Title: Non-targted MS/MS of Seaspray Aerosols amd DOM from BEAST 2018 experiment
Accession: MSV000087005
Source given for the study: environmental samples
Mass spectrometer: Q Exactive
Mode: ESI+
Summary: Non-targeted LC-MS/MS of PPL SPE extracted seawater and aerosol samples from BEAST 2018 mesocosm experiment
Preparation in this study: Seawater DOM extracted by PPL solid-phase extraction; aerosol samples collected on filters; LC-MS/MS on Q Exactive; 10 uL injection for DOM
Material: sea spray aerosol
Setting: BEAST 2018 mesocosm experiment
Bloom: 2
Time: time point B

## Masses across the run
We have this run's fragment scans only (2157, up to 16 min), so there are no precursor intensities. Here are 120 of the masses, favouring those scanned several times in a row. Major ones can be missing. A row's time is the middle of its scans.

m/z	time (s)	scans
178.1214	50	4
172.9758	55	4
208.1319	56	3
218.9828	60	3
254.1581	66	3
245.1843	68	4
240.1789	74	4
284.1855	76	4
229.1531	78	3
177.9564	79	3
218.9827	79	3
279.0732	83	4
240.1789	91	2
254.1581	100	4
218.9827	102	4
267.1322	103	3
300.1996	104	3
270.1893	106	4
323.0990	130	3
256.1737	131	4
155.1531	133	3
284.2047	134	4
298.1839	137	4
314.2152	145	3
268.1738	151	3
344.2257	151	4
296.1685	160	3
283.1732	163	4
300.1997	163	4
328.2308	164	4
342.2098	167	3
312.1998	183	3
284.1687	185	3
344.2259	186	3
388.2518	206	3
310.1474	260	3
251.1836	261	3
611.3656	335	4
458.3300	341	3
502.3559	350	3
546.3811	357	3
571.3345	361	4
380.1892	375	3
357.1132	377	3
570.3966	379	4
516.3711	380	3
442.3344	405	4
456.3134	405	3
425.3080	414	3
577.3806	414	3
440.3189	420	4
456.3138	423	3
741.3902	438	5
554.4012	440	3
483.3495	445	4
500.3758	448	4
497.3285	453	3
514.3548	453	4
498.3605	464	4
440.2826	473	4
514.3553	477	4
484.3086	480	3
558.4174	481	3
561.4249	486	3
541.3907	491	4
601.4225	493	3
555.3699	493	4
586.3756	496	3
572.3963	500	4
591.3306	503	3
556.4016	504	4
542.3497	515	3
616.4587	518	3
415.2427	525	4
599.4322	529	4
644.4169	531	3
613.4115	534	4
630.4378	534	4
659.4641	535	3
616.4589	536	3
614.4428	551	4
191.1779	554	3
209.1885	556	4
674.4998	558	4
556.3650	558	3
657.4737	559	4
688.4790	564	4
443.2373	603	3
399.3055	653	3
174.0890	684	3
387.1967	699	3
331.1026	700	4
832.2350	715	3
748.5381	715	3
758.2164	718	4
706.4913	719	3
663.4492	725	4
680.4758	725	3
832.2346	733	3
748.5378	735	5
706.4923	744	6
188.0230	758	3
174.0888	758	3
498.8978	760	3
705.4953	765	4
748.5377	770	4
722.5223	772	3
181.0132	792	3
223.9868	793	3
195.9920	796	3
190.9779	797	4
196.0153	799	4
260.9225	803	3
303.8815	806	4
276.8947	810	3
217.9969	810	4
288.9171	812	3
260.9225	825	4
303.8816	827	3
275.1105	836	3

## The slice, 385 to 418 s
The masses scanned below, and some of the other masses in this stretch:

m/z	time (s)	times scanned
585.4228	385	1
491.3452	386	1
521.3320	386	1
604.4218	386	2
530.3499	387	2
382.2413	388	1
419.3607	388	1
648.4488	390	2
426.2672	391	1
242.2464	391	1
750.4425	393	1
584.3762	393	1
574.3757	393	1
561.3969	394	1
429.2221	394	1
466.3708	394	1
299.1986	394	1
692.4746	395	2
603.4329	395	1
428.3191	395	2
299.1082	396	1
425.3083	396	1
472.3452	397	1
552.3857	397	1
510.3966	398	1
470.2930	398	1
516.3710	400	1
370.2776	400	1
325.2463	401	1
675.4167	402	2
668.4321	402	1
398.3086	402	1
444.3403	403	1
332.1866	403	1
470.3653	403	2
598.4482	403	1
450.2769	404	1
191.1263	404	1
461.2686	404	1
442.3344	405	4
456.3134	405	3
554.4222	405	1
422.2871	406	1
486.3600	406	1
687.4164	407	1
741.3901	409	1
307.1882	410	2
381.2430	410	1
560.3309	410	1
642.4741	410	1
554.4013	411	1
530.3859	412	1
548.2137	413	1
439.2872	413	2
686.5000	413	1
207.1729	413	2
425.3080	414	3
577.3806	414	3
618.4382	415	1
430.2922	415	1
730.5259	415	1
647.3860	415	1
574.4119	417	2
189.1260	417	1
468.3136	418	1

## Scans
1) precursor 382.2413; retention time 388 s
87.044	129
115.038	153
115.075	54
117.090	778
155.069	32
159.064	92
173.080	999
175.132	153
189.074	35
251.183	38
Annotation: Ranked ion formulas (unconfirmed): C17H36NO8+, score 0.78. Top candidate: [M+NH4]+ of C17H32O8. Under C17H36NO8+: fragments: 175.132 C9H19O3+, 173.080 C8H13O4+, 159.064 C7H11O4+, 117.090 C6H13O2+, 115.075 C6H11O2+, 115.038 C5H7O3+, 87.044 C4H7O2+. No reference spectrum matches.

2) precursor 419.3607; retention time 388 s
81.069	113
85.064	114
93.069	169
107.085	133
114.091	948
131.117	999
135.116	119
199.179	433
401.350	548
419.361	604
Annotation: Ion C26H47N2O2+, likely [M+H]+ of C26H46N2O2; structure open.
Peaks:
- m/z 419.361 C26H47N2O2+ precursor
- m/z 401.350 C26H45N2O+
- m/z 199.179 C11H23N2O+
- m/z 135.116 C10H15+
- m/z 131.117 C6H15N2O+
- m/z 114.091 C6H12NO+
- m/z 107.085 C8H11+
- m/z 93.069 C7H9+
- m/z 85.064 C5H9O+
- m/z 81.069 C6H9+

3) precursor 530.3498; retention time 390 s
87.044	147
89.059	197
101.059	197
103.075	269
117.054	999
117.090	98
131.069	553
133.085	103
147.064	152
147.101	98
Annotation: Ion C24H52NO11+, likely [M+NH4]+ of C24H48O11; structure open.
Peaks:
- m/z 147.101 C7H15O3+
- m/z 147.064 C6H11O4+
- m/z 133.085 C6H13O3+
- m/z 131.069 C6H11O3+
- m/z 117.090 C6H13O2+
- m/z 117.054 C5H9O3+
- m/z 103.075 C5H11O2+
- m/z 101.059 C5H9O2+
- m/z 89.059 C4H9O2+
- m/z 87.044 C4H7O2+
Candidates for C24H48O11 [M+NH4]+, with the chance of each:
- COCCOCCOCCOCCOCCOCCOCCOCCOCCC(=O)OC(C)(C)C (9%)
- CCCCOCCOCCOCCOCCOCCOCCOCCOCCOCCC(=O)OC (5%)
- not listed (86%)

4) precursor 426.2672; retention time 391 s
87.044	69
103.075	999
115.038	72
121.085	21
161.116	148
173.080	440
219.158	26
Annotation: Ranked ion formulas (unconfirmed): C19H40NO9+, score 0.79. Top candidate: [M+NH4]+ of C19H36O9. Under C19H40NO9+: peaks explained: 173.080 C8H13O4+, 161.116 C8H17O3+, 115.038 C5H7O3+, 103.075 C5H11O2+, 87.044 C4H7O2+. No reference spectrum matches.

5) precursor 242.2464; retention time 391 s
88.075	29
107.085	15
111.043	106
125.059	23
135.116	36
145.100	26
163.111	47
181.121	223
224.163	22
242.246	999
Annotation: Small ions: 88.075 C4H10NO+. No confident formula. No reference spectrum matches.

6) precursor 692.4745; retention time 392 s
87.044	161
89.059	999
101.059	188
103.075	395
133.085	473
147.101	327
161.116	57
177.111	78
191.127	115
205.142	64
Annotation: Ion C32H70NO14+, likely [M+NH4]+ of C32H66O14; structure open. Class: Organooxygen compounds.
Peaks:
- m/z 205.142 C10H21O4+
- m/z 191.127 C9H19O4+
- m/z 177.111 C8H17O4+
- m/z 161.116 C8H17O3+
- m/z 147.101 C7H15O3+
- m/z 133.085 C6H13O3+
- m/z 103.075 C5H11O2+
- m/z 101.059 C5H9O2+
- m/z 89.059 C4H9O2+
- m/z 87.044 C4H7O2+

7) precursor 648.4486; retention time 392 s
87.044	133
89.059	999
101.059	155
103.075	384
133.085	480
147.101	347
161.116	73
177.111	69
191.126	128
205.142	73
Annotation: Ion C30H66NO13+, likely [M+NH4]+ of C30H62O13; structure open.
Peaks:
- m/z 205.142 C10H21O4+
- m/z 191.126 C9H19O4+
- m/z 177.111 C8H17O4+
- m/z 161.116 C8H17O3+
- m/z 147.101 C7H15O3+
- m/z 133.085 C6H13O3+
- m/z 103.075 C5H11O2+
- m/z 101.059 C5H9O2+
- m/z 89.059 C4H9O2+
- m/z 87.044 C4H7O2+

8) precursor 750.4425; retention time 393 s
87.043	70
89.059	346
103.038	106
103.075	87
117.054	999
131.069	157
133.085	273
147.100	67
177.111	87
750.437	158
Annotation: Ion C33H68NO17+, likely [M+NH4]+ of C33H64O17; structure open. Class: Carboxylic acids and derivatives.
Peaks:
- m/z 750.437 C33H68NO17+ precursor
- m/z 177.111 C8H17O4+
- m/z 147.100 C7H15O3+
- m/z 133.085 C6H13O3+
- m/z 131.069 C6H11O3+
- m/z 117.054 C5H9O3+
- m/z 103.075 C5H11O2+
- m/z 103.038 C4H7O3+
- m/z 89.059 C4H9O2+
- m/z 87.043 C4H7O2+
Candidates for C33H64O17 [M+NH4]+, with the chance of each:
- COC(=O)COCCOCCOCCOCCOCCOCCOCCOCCOCCOCCOCCOCCOCC(=O)OC(C)(C)C (4%)
- CC(C)(C)OC(=O)COCCOCCOCCOCCOCCOCCOCCOCCOCCOCCOCCOCCOCCC(=O)O (4%)
- CCOC(=O)CCOCCOCCOCCOCCOCCOCCOCCOCCOCCOCCOCCOCCOCCC(=O)OC (4%)
- not listed (88%)

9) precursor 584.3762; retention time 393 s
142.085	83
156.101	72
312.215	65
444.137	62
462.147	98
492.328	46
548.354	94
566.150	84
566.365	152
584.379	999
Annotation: Precursor loses H2O to 566.365, 2 H2O to 548.354. Small ions: 156.101 C8H14NO2+, 142.085 C7H12NO2+. No confident formula. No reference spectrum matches.

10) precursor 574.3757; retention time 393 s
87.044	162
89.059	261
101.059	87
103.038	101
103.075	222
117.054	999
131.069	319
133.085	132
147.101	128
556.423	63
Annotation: Ion C26H56NO12+, likely [M+NH4]+ of C26H52O12; structure open. Class: Carboxylic acids and derivatives.
Peaks:
- m/z 147.101 C7H15O3+
- m/z 133.085 C6H13O3+
- m/z 131.069 C6H11O3+
- m/z 117.054 C5H9O3+
- m/z 103.075 C5H11O2+
- m/z 103.038 C4H7O3+
- m/z 101.059 C5H9O2+
- m/z 89.059 C4H9O2+
- m/z 87.044 C4H7O2+
Candidates for C26H52O12 [M+NH4]+, with the chance of each:
- COCCOCCOCCOCCOCCOCCOCCOCCOCCOCCC(=O)OC(C)(C)C (7%)
- CCOCCOCCOCCOCCOCCOCCOCCOCCOCCOCC(=O)OC(C)(C)C (5%)
- CCCCOCCOCCOCCOCCOCCOCCOCCOCCOCCOCCC(=O)OC (4%)
- not listed (84%)

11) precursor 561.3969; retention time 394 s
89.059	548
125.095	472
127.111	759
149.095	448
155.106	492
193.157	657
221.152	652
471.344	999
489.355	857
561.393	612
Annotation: Small ions: 155.106 C9H15O2+, 149.095 C10H13O+, 127.111 C8H15O+, 125.095 C8H13O+, 89.059 C4H9O2+. Possible markers: 89.059 (polyethylene glycol unit). No confident formula. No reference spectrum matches.

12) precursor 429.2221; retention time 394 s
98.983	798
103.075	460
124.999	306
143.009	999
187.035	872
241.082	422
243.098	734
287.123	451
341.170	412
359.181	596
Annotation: Ion C18H38O9P+, likely [M+H]+ of C18H37O9P; structure open.
Peaks:
- m/z 359.181 C14H32O8P+
- m/z 341.170 C14H30O7P+
- m/z 287.123 C10H24O7P+
- m/z 243.098 C8H20O6P+
- m/z 241.082 C8H18O6P+
- m/z 187.035 C4H12O6P+
- m/z 143.009 C2H8O5P+
- m/z 124.999 C2H6O4P+
- m/z 103.075 C5H11O2+
- m/z 98.983 H4O4P+

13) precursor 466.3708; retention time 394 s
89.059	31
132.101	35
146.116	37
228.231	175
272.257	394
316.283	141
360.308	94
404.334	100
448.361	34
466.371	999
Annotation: Best ion formula, uncertain: C24H52NO7+.
Peaks:
- m/z 466.371 C24H52NO7+ precursor
- m/z 448.361 C24H50NO6+
- m/z 404.334 C22H46NO5+
- m/z 360.308 C20H42NO4+
- m/z 316.283 C18H38NO3+
- m/z 272.257 C16H34NO2+
- m/z 228.231 C14H30NO+
- m/z 146.116 C7H16NO2+
- m/z 132.101 C6H14NO2+

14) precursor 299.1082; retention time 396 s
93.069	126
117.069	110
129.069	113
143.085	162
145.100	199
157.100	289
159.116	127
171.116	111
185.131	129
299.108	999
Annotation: Likely Triethyl citrate, CCOC(=O)CC(O)(CC(=O)OCC)C(=O)OCC or a close isomer (C12H20O7, [M+Na]+).
Peaks:
- m/z 299.108 C12H20NaO7+ precursor
- m/z 157.100 C12H13+
- m/z 145.100 C11H13+
- m/z 143.085 C11H11+
- m/z 129.069 C10H9+
- m/z 117.069 C9H9+
- m/z 93.069 C7H9+
Candidates for C12H20O7 [M+Na]+, with the chance of each:
- Triethyl citrate, CCOC(=O)CC(O)(CC(=O)OCC)C(=O)OCC (37%)
- not listed (63%)

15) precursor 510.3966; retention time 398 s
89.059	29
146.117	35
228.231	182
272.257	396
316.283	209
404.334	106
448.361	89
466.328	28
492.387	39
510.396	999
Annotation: Ranked ion formulas (unconfirmed): C26H56NO8+, score 0.85. Top candidate: [M+H]+ of C26H55NO8. Under C26H56NO8+: fragment formulas: 492.387 C26H54NO7+, 448.361 C24H50NO6+, 404.334 C22H46NO5+, 316.283 C18H38NO3+, 272.257 C16H34NO2+, 228.231 C14H30NO+, 146.117 C7H16NO2+, 89.059 C4H9O2+. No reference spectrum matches.

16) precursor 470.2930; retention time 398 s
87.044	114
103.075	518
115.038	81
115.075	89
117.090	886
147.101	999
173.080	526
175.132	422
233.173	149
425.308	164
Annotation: Ranked ion formulas (unconfirmed): C21H44NO10+, score 0.73. Top candidate: [M+NH4]+ of C21H40O10. Under C21H44NO10+: assigned product ions: 233.173 C12H25O4+, 175.132 C9H19O3+, 173.080 C8H13O4+, 147.101 C7H15O3+, 117.090 C6H13O2+, 115.075 C6H11O2+, 115.038 C5H7O3+, 103.075 C5H11O2+, 87.044 C4H7O2+. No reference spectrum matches.

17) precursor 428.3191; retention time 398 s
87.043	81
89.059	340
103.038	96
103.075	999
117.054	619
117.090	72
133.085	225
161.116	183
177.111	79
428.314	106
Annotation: Ion C20H46NO8+, likely [M+NH4]+ of C20H42O8; structure open.
Peaks:
- m/z 428.314 C20H46NO8+ precursor
- m/z 177.111 C8H17O4+
- m/z 161.116 C8H17O3+
- m/z 133.085 C6H13O3+
- m/z 117.090 C6H13O2+
- m/z 117.054 C5H9O3+
- m/z 103.075 C5H11O2+
- m/z 103.038 C4H7O3+
- m/z 89.059 C4H9O2+
- m/z 87.043 C4H7O2+

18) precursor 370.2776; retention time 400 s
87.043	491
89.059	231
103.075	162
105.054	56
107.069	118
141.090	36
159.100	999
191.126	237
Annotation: Ion C17H40NO7+, likely [M+NH4]+ of C17H36O7; structure open.
Peaks:
- m/z 191.126 C9H19O4+
- m/z 159.100 C8H15O3+
- m/z 107.069 C4H11O3+
- m/z 105.054 C4H9O3+
- m/z 103.075 C5H11O2+
- m/z 89.059 C4H9O2+
- m/z 87.043 C4H7O2+

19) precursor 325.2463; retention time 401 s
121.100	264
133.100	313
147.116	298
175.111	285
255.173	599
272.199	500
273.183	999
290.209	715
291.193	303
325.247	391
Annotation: Best ion formula, uncertain: C18H33N2O3+. The call may need more than this one scan.
Peaks:
- m/z 325.247 C18H33N2O3+ precursor
- m/z 290.209 C18H28NO2+
- m/z 272.199 C18H26NO+
- m/z 175.111 C12H15O+
- m/z 147.116 C11H15+
- m/z 133.100 C10H13+
- m/z 121.100 C9H13+

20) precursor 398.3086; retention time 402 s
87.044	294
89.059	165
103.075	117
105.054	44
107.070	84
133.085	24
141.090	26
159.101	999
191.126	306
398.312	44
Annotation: Best ion formula, uncertain: C19H44NO7+.
Peaks:
- m/z 398.312 C19H44NO7+ precursor
- m/z 191.126 C9H19O4+
- m/z 159.101 C8H15O3+
- m/z 107.070 C4H11O3+
- m/z 105.054 C4H9O3+
- m/z 103.075 C5H11O2+
- m/z 89.059 C4H9O2+
- m/z 87.044 C4H7O2+

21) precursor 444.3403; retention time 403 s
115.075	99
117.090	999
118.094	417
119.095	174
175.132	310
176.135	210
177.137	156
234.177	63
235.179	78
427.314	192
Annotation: Precursor loses NH3 to 427.314. Small ions: 117.090 C6H13O2+, 115.075 C6H11O2+. No confident formula. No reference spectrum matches.

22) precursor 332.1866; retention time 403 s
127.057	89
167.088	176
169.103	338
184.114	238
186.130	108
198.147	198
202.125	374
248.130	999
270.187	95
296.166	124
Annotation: Ion C16H30NO4S+, likely [M+H]+ of C16H29NO4S; structure open.
Peaks:
- m/z 296.166 C16H26NO2S+
- m/z 270.187 C15H28NOS+
- m/z 248.130 C11H22NO3S+
- m/z 202.125 C10H20NOS+
- m/z 198.147 C11H20NO2+
- m/z 186.130 C10H20NS+
- m/z 184.114 C10H18NS+
- m/z 169.103 C10H17S+
- m/z 167.088 C10H15S+
- m/z 127.057 C7H11S+

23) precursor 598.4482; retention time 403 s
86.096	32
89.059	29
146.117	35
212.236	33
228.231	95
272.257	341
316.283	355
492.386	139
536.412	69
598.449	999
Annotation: Best ion formula, uncertain: C30H64NO10+. The call may need more than this one scan.
Peaks:
- m/z 598.449 C30H64NO10+ precursor
- m/z 536.412 C28H58NO8+
- m/z 492.386 C26H54NO7+
- m/z 316.283 C18H38NO3+
- m/z 272.257 C16H34NO2+
- m/z 228.231 C14H30NO+
- m/z 212.236 C14H30N+
- m/z 89.059 C4H9O2+

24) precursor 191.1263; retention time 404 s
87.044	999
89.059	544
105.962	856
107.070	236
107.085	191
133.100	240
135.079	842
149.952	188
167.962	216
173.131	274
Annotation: Ion C9H19O4+, likely [M+H]+ of C9H18O4; structure open.

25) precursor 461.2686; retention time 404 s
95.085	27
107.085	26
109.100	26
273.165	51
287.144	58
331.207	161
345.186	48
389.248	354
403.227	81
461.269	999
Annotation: Ion C21H42NaO9+, likely [M+Na]+ of C21H42O9; structure open. Class: Organooxygen compounds. Another ion of the same compound would help confirm this.
Peaks:
- m/z 461.269 C21H42NaO9+ precursor
- m/z 403.227 C18H36NaO8+
- m/z 389.248 C18H38NaO7+
- m/z 345.186 C15H30NaO7+
- m/z 331.207 C15H32NaO6+
- m/z 287.144 C12H24NaO6+
- m/z 273.165 C12H26NaO5+
- m/z 109.100 C8H13+
- m/z 107.085 C8H11+
- m/z 95.085 C7H11+

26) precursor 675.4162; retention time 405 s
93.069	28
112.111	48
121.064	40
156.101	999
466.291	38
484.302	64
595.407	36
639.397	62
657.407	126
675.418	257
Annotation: Ion C37H59N2O9+, likely [M+H]+ of C37H58N2O9; structure open. Another ion of the same compound would help confirm this.
Peaks:
- m/z 675.418 C37H59N2O9+ precursor
- m/z 657.407 C37H57N2O8+
- m/z 639.397 C37H55N2O7+
- m/z 484.302 C29H42NO5+
- m/z 156.101 C8H14NO2+
- m/z 112.111 C7H14N+

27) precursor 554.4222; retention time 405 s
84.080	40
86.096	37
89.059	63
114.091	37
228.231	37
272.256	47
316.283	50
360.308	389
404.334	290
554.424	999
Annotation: Ion C28H60NO9+, likely [M+H]+ of C28H59NO9; structure open.
Peaks:
- m/z 554.424 C28H60NO9+ precursor
- m/z 404.334 C22H46NO5+
- m/z 360.308 C20H42NO4+
- m/z 316.283 C18H38NO3+
- m/z 272.256 C16H34NO2+
- m/z 228.231 C14H30NO+
- m/z 114.091 C6H12NO+
- m/z 89.059 C4H9O2+
- m/z 86.096 C5H12N+
- m/z 84.080 C5H10N+
Candidates for C28H59NO9 [M+H]+, with the chance of each:
- CCCCCCCCCCN(CCOCCOCCOCCO)CCOCCOCCOCCOCCO (in silico) (21%)
- not listed (79%)

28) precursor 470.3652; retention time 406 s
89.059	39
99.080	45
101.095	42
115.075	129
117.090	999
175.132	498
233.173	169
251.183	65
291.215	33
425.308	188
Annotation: Precursor loses C2H7N to 425.308. Small ions: 117.090 C6H13O2+, 115.075 C6H11O2+. No confident formula. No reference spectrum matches.

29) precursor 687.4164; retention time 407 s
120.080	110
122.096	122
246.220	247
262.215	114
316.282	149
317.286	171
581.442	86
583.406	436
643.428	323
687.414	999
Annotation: Precursor loses CO2 to 643.428. Ranked ion formulas (unconfirmed): C38H59N2O9+, score 0.79. Top candidate: [M+H]+ of C38H58N2O9. Under C38H59N2O9+: assigned ions: 643.428 C37H59N2O7+, 583.406 C35H55N2O5+, 316.282 C18H38NO3+, 262.215 C17H28NO+, 246.220 C17H28N+, 122.096 C8H12N+, 120.080 C8H10N+. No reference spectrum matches.

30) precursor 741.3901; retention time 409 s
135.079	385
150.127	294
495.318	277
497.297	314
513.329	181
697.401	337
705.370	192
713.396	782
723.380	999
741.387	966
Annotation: Precursor loses H2O to 723.380, CO to 713.396, 2 H2O to 705.370, CO2 to 697.401. Ranked ion formulas (unconfirmed): C40H57N2O11+, score 0.77; C32H61N4O13S+, score 0.08. Top candidate: [M+H]+ of C40H56N2O11. Under C40H57N2O11+: assigned ions: 723.380 C40H55N2O10+, 713.396 C39H57N2O10+, 705.370 C40H53N2O9+, 697.401 C39H57N2O9+, 513.329 C30H45N2O5+, 497.297 C29H41N2O5+, 495.318 C30H43N2O4+, 150.127 C10H16N+, 135.079 C9H11O+. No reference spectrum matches.

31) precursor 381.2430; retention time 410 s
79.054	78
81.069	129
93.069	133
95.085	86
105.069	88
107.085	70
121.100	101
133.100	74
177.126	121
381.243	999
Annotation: Ranked ion formulas (unconfirmed): C22H37O3S+, score 0.56. Under C22H37O3S+: assigned ions: 177.126 C12H17O+, 133.100 C10H13+, 121.100 C9H13+, 107.085 C8H11+, 105.069 C8H9+, 95.085 C7H11+, 93.069 C7H9+, 81.069 C6H9+, 79.054 C6H7+. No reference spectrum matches.

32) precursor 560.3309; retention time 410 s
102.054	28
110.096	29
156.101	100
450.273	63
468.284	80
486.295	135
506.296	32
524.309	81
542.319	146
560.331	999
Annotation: Precursor loses H2O to 542.319, 2 H2O to 524.309. Ranked ion formulas (unconfirmed): C28H51NO8P+, score 0.80; C33H47NNaO5+, score 0.11. Top candidate: [M+H]+ of C28H50NO8P. Under C28H51NO8P+: assigned product ions: 542.319 C28H49NO7P+, 524.309 C28H47NO6P+, 486.295 C25H45NO6P+, 468.284 C25H43NO5P+, 450.273 C25H41NO4P+, 156.101 C8H14NO2+, 110.096 C7H12N+, 102.054 C4H8NO2+. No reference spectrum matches.

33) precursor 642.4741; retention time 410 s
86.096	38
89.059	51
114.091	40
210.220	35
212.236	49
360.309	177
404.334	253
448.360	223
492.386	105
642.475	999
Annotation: Best ion formula, uncertain: C32H68NO11+.
Peaks:
- m/z 642.475 C32H68NO11+ precursor
- m/z 492.386 C26H54NO7+
- m/z 448.360 C24H50NO6+
- m/z 404.334 C22H46NO5+
- m/z 360.309 C20H42NO4+
- m/z 212.236 C14H30N+
- m/z 210.220 C14H28N+
- m/z 114.091 C6H12NO+
- m/z 89.059 C4H9O2+
- m/z 86.096 C5H12N+

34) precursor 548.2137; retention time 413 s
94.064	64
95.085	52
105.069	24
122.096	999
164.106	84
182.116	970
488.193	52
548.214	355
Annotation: Small ions: 164.106 C10H14NO+, 122.096 C8H12N+, 95.085 C7H11+, 94.064 C6H8N+. Ranked ion formulas (unconfirmed): C20H38NO16+, score 0.45; C24H40NO9P2+, score 0.40; C33H30N3O5+, score 0.09. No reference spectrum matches.

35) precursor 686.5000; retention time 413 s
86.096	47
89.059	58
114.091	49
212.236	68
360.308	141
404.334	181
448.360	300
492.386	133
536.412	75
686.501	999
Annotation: Best ion formula, uncertain: C34H72NO12+.
Peaks:
- m/z 686.501 C34H72NO12+ precursor
- m/z 536.412 C28H58NO8+
- m/z 492.386 C26H54NO7+
- m/z 448.360 C24H50NO6+
- m/z 404.334 C22H46NO5+
- m/z 360.308 C20H42NO4+
- m/z 212.236 C14H30N+
- m/z 114.091 C6H12NO+
- m/z 89.059 C4H9O2+
- m/z 86.096 C5H12N+
Candidates for C34H71NO12 [M+H]+, with the chance of each:
- CCCCCCCCCCN(CCOCCOCCOCCOCCOCCO)CCOCCOCCOCCOCCOCCO (in silico) (13%)
- not listed (87%)

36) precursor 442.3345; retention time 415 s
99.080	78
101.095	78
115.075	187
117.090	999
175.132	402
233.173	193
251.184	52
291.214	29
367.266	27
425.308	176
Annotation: Likely PPG (7), CC(O)COC(C)COC(C)COC(C)COC(C)COC(C)COC(C)CO (C21H44O8, [M+NH4]+). Class: Organooxygen compounds.
Peaks:
- m/z 425.308 C21H45O8+
- m/z 251.184 C12H27O5+
- m/z 233.173 C12H25O4+
- m/z 175.132 C9H19O3+
- m/z 117.090 C6H13O2+
- m/z 115.075 C6H11O2+
- m/z 101.095 C6H13O+
- m/z 99.080 C6H11O+
Candidates for C21H44O8 [M+NH4]+, with the chance of each:
- PPG (7), CC(O)COC(C)COC(C)COC(C)COC(C)COC(C)COC(C)CO (76%)
- CC(O)COCC(C)OCC(C)OCC(C)OCC(C)OCC(C)OCC(C)O (4%)
- not listed (20%)

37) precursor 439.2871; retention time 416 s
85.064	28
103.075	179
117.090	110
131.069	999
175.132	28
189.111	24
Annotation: Ion C21H43O9+, likely [M+H]+ of C21H42O9; structure open. Class: Organooxygen compounds.
Peaks:
- m/z 131.069 C6H11O3+
- m/z 117.090 C6H13O2+
- m/z 103.075 C5H11O2+
Candidates for C21H42O9 [M+H]+, with the chance of each:
- CC(O)COC(C)COC(C)COC(C)COC(C)COC(C)COC(C)C(=O)O (in silico) (15%)
- CC(O)COC(C)COC(C)COC(C)COC(C)COC(C)COCCC(=O)O (9%)
- not listed (76%)

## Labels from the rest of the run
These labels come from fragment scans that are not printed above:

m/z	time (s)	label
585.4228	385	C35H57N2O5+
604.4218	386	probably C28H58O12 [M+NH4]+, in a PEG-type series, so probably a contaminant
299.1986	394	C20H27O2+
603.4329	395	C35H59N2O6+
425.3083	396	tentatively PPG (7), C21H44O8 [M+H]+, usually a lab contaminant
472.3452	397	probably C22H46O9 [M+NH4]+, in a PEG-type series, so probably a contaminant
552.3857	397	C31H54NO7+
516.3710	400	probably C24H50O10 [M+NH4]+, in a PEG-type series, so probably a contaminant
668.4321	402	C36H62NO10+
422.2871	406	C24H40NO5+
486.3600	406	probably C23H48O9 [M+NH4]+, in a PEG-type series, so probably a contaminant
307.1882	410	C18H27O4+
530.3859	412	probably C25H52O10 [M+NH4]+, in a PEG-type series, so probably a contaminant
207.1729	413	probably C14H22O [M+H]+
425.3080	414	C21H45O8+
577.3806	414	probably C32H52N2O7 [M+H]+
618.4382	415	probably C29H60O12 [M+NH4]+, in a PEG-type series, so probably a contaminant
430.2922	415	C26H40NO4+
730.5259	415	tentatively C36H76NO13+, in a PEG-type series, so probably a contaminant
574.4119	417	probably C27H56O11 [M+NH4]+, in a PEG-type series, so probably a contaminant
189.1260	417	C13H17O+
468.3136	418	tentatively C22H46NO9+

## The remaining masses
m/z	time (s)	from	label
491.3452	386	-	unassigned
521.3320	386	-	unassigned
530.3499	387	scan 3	probably C24H48O11 [M+NH4]+
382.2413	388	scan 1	unassigned
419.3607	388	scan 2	probably C26H46N2O2 [M+H]+
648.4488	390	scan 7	probably C30H62O13 [M+NH4]+, in a PEG-type series, so probably a contaminant
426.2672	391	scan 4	unassigned
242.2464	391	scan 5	unassigned
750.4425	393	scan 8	probably C33H64O17 [M+NH4]+
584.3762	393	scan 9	unassigned
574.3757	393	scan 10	probably C26H52O12 [M+NH4]+
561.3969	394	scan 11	unassigned
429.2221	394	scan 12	probably C18H37O9P [M+H]+
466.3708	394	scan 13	tentatively C24H52NO7+, in a PEG-type series, so probably a contaminant
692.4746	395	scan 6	probably C32H66O14 [M+NH4]+, in a PEG-type series, so probably a contaminant
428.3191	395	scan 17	probably C20H42O8 [M+NH4]+, in a PEG-type series, so probably a contaminant
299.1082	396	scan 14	likely Triethyl citrate or an isomer, C12H20O7 [M+Na]+, usually a lab contaminant
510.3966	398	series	probably an ethoxylated polymer, in a series with steps of C2H4O
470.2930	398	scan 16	unassigned
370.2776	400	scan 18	probably C17H36O7 [M+NH4]+
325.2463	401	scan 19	tentatively C18H33N2O3+
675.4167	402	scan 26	probably C37H58N2O9 [M+H]+
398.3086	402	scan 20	tentatively C19H44NO7+, in a PEG-type series, so probably a contaminant
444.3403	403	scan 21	unassigned
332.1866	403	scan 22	probably C16H29NO4S [M+H]+
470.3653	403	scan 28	unassigned
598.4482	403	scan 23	tentatively C30H64NO10+, in a PEG-type series, so probably a contaminant
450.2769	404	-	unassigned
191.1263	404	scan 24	probably C9H18O4 [M+H]+
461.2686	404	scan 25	probably C21H42O9 [M+Na]+
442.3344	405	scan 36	likely PPG (7), C21H44O8 [M+NH4]+, usually a lab contaminant
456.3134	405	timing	probably [M+NH4]+ of the molecule that gives 461.2686 (C21H42O9)
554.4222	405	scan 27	probably C28H59NO9 [M+H]+, in a PEG-type series, so probably a contaminant
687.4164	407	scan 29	unassigned
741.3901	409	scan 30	unassigned
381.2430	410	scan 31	unassigned
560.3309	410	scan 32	unassigned
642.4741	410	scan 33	tentatively C32H68NO11+, in a PEG-type series, so probably a contaminant
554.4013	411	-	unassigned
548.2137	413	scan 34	unassigned
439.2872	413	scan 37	probably C21H42O9 [M+H]+
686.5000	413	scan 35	tentatively C34H72NO12+, in a PEG-type series, so probably a contaminant
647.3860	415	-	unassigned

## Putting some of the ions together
- At 404 s, 2 masses probably come from one molecule, C21H42O9: 461.2686 [M+Na]+ and 456.3134 [M+NH4]+.